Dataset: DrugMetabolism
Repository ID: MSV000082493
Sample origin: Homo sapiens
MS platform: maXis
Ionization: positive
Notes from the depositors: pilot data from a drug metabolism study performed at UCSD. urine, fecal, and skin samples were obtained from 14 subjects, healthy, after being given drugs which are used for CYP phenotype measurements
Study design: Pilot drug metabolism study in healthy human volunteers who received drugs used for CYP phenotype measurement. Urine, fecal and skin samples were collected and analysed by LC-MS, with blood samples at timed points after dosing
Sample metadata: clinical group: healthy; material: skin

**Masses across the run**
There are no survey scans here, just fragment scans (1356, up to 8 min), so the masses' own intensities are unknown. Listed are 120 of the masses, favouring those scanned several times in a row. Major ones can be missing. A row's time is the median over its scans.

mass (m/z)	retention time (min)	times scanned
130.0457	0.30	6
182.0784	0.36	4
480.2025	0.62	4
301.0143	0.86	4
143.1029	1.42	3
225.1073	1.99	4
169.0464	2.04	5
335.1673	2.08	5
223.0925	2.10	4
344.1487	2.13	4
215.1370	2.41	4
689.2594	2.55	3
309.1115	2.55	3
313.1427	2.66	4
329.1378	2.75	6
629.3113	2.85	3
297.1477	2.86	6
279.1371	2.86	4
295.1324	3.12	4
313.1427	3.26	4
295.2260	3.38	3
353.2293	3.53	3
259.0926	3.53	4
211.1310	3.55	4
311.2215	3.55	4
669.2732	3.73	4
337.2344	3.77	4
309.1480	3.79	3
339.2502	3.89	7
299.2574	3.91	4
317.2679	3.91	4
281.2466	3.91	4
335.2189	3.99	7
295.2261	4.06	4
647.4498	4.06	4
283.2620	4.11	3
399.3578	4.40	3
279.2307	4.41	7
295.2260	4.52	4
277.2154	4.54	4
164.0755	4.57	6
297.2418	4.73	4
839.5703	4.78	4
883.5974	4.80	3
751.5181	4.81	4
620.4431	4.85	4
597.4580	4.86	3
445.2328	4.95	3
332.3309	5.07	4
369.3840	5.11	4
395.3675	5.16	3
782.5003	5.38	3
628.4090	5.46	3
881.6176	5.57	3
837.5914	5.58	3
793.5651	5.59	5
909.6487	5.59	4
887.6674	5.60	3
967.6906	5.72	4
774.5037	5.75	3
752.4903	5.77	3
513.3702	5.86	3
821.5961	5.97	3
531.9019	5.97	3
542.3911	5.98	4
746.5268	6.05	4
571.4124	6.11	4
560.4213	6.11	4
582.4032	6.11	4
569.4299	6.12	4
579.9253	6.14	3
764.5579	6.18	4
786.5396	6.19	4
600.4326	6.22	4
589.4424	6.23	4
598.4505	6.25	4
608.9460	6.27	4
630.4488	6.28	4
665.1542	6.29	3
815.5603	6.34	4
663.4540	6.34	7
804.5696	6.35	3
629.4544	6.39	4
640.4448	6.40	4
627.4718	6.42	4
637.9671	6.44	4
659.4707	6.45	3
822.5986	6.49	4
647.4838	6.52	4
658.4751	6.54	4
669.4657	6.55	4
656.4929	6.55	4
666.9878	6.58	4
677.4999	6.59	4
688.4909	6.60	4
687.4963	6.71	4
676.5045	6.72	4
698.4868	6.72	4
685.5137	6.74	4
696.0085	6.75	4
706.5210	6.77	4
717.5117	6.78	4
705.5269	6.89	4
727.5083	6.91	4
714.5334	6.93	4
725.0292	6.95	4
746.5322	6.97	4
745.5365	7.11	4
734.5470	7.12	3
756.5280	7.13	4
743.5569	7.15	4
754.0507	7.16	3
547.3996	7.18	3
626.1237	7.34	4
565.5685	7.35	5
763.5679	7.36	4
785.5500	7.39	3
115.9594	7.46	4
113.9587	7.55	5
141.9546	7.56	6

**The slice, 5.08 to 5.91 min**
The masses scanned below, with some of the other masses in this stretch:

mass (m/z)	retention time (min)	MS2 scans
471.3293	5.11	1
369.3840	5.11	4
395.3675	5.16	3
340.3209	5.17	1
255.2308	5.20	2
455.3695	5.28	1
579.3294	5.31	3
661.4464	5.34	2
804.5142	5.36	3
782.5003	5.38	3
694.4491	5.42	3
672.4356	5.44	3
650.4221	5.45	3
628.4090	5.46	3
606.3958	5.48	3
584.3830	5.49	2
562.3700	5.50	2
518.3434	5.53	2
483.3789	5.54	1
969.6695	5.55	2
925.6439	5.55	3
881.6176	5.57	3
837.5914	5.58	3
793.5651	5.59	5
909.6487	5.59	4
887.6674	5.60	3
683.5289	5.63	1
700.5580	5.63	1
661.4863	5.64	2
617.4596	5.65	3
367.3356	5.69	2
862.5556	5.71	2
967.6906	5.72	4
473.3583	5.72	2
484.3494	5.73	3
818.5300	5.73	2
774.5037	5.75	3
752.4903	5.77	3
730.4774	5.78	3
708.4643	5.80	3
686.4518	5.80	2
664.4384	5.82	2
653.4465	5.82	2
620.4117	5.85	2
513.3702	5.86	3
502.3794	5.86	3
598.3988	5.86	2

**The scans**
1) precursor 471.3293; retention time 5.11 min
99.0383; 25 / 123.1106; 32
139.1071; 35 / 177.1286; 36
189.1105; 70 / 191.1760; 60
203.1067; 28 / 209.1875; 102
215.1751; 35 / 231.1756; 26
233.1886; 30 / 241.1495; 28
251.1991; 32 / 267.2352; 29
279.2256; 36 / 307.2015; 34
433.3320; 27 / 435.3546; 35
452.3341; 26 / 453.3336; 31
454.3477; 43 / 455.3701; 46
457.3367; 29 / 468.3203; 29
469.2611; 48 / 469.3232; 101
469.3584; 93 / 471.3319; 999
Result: Losses from the precursor: HCl to 435.3546.

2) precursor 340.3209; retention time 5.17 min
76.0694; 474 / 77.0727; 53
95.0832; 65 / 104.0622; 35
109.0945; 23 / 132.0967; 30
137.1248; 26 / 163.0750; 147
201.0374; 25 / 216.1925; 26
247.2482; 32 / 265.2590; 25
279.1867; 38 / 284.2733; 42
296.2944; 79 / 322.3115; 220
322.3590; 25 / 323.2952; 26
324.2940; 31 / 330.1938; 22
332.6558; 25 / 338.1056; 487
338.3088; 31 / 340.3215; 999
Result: Ion formula probably C21H42NO2+.

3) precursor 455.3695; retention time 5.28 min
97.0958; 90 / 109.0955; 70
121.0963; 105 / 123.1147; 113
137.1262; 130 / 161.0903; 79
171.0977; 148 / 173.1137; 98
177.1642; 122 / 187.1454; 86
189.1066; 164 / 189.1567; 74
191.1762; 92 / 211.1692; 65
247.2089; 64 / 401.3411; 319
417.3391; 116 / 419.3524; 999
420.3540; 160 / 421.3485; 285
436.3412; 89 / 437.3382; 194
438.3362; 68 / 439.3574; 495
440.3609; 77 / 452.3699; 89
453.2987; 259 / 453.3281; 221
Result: Ion formula probably C27H51O5+. This scan alone may not settle the call.

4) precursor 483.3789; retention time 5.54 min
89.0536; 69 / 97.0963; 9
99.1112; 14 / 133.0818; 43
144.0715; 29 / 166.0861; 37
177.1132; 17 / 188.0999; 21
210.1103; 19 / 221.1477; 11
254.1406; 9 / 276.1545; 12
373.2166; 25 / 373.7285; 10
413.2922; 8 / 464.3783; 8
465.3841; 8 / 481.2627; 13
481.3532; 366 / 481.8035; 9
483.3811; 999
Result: Ion formula probably C30H52NaO3+. This scan alone may not settle the call.

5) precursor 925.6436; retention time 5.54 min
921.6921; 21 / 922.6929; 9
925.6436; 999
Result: Ion formula probably C46H94NaO16+. Another ion of the same compound would help confirm this.

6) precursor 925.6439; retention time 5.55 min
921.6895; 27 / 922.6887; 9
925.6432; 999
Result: Ion formula probably C46H94NaO16+. Another ion of the same compound would help confirm this.

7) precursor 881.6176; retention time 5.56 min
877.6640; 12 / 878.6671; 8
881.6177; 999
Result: The ion is C44H90NaO15+. Another ion of the same compound would help confirm this.

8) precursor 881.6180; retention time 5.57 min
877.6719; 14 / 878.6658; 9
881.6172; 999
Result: The ion is C44H90NaO15+. Another ion of the same compound would help confirm this.

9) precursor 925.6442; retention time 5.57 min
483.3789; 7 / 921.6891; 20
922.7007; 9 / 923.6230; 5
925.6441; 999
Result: Ion formula probably C46H94NaO16+. Another ion of the same compound would help confirm this.

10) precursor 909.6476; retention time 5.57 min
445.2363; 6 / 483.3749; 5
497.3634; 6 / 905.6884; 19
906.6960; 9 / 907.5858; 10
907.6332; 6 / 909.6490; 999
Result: Ion formula probably C46H94NaO15+. Another ion of the same compound would help confirm this.

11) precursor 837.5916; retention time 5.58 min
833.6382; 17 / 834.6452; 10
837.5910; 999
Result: Ion formula probably C42H86NaO14+. Another ion of the same compound would help confirm this.

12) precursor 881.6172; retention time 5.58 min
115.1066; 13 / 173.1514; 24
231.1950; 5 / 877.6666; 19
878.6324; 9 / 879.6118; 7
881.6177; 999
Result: Ion formula probably C44H90NaO15+. Another ion of the same compound would help confirm this.

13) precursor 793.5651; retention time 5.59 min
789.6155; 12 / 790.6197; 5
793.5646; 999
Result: Ion formula probably C40H82NaO13+. Another ion of the same compound would help confirm this.

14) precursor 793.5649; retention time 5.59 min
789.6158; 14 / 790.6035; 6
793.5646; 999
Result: Ion formula probably C44H83NaO8P+. Another ion of the same compound would help confirm this.

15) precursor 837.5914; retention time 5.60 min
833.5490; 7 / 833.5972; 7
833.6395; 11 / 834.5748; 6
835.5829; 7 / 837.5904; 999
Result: Ion formula probably C42H86NaO14+. Another ion of the same compound would help confirm this.

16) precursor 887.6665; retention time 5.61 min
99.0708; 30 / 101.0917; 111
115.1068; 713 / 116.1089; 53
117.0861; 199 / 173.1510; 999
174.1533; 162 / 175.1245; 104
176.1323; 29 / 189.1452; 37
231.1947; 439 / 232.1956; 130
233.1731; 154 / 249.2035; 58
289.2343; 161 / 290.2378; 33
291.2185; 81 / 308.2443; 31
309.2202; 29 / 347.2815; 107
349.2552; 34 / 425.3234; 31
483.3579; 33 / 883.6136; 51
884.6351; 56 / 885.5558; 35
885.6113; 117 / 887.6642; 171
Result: Ion formula probably C46H95O15+. This scan alone may not settle the call.
Assigned peaks:
- 173.1510: C10H21O2+
- 231.1947: C13H27O3+
- 233.1731: C12H25O4+
- 249.2035: C13H29O4+
- 289.2343: C16H33O4+
- 887.6642: C46H95O15+ precursor
Structure candidates for C46H94O15 [M+H]+, most likely first:
- 0.20 CCCCOCC(C)OCC(C)OCC(C)OCC(C)OCC(C)OCC(C)OCC(C)OCC(C)OCC(C)OCC(C)OCC(C)OCC(C)OCC(C)OCC(C)O
- 0.17 CCCCOC(C)COC(C)COC(C)COC(C)COC(C)COC(C)COC(C)COC(C)COC(C)COC(C)COC(C)COC(C)COC(C)COC(C)CO
- 0.63 something else

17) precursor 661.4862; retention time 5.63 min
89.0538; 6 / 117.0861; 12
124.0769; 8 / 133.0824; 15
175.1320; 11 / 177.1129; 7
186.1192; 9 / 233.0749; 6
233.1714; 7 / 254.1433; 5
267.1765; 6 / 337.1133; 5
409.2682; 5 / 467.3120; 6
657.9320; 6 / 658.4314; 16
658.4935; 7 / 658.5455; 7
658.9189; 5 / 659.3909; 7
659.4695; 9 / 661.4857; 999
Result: The ion is C34H70NaO10+. Another ion of the same compound would help confirm this.

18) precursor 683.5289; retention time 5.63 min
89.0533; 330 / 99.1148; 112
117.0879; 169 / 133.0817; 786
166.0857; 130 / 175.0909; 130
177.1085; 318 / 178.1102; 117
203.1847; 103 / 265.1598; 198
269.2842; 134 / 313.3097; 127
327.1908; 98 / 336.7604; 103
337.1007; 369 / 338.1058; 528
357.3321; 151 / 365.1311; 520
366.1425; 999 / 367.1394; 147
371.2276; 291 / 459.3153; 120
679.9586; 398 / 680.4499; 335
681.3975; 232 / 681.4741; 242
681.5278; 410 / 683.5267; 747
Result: C36H75O11+; most likely C36H74O11 as [M+H]+. No structure assigned.

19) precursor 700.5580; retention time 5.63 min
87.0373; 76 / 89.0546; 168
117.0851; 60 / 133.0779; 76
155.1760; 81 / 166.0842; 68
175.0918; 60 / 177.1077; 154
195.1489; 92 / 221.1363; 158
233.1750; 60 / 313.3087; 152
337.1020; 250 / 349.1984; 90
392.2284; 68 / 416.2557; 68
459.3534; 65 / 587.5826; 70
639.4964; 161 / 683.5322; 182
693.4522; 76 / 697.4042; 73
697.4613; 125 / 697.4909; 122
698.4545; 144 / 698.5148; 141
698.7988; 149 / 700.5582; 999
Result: Appears at about the same time as scan 18, and together they fit one molecule, C36H74O11, as [M+H]+ there and [M+NH4]+ here. That would make the ion C36H78NO11+.

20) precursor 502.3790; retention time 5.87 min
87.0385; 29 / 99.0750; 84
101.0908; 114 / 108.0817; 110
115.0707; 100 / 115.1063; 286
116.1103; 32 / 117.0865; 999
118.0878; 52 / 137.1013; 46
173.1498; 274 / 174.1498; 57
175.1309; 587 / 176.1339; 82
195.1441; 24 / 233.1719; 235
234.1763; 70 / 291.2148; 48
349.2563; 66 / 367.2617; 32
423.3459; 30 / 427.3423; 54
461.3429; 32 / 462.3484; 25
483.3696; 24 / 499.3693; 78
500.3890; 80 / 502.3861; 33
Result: Small ions: 174.1498 C9H20NO2+, 108.0817 C7H10N+.

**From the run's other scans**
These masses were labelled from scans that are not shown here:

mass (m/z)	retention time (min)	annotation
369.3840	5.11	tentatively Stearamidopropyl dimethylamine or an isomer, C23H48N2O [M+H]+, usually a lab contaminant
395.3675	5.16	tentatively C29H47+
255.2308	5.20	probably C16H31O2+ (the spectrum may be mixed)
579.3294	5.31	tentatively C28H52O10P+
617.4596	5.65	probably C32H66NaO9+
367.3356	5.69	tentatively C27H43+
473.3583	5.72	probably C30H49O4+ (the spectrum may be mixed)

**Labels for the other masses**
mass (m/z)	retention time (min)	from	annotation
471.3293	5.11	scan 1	no label
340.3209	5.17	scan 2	tentatively C21H42NO2+
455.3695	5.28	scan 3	tentatively C27H51O5+
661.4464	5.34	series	probably an ethoxylated polymer, in a series with steps of C2H4O
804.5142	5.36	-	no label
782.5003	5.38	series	probably an ethoxylated polymer, in a series with steps of C2H4O
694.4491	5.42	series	probably an ethoxylated polymer, in a series with steps of C2H4O
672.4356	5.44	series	probably an ethoxylated polymer, in a series with steps of C2H4O
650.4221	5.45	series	probably an ethoxylated polymer, in a series with steps of C2H4O
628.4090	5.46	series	probably an ethoxylated polymer, in a series with steps of C2H4O
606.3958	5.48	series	probably an ethoxylated polymer, in a series with steps of C2H4O
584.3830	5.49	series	probably an ethoxylated polymer, in a series with steps of C2H4O
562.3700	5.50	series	probably an ethoxylated polymer, in a series with steps of C2H4O
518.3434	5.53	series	probably an ethoxylated polymer, in a series with steps of C2H4O
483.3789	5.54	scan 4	tentatively C30H52NaO3+
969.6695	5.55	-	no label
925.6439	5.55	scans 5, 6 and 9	tentatively C46H94NaO16+
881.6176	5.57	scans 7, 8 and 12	probably C44H90NaO15+
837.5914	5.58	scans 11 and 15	tentatively C42H86NaO14+
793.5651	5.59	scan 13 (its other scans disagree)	tentatively C40H82NaO13+
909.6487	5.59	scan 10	tentatively C46H94NaO15+
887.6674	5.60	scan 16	tentatively C46H95O15+
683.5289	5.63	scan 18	probably C36H74O11 [M+H]+
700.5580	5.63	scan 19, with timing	probably [M+NH4]+ of the molecule that gives 683.5289 (C36H74O11)
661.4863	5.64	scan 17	probably C34H70NaO10+
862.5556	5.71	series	probably an ethoxylated polymer, in a series with steps of C2H4O
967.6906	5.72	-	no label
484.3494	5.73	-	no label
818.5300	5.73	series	probably an ethoxylated polymer, in a series with steps of C2H4O
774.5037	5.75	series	probably an ethoxylated polymer, in a series with steps of C2H4O
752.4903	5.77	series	probably an ethoxylated polymer, in a series with steps of C2H4O
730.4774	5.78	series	probably an ethoxylated polymer, in a series with steps of C2H4O
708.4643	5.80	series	probably an ethoxylated polymer, in a series with steps of C2H4O
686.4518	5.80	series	probably an ethoxylated polymer, in a series with steps of C2H4O
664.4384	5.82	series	probably an ethoxylated polymer, in a series with steps of C2H4O
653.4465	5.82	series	probably an ethoxylated polymer, in a series with steps of C2H4O
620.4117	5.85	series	probably an ethoxylated polymer, in a series with steps of C2H4O
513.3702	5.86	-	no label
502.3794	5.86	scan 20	no label
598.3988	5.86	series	probably an ethoxylated polymer, in a series with steps of C2H4O

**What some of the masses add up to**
- At 5.63 min, 2 masses probably come from one molecule, C36H74O11: 683.5289 [M+H]+ and 700.5580 [M+NH4]+.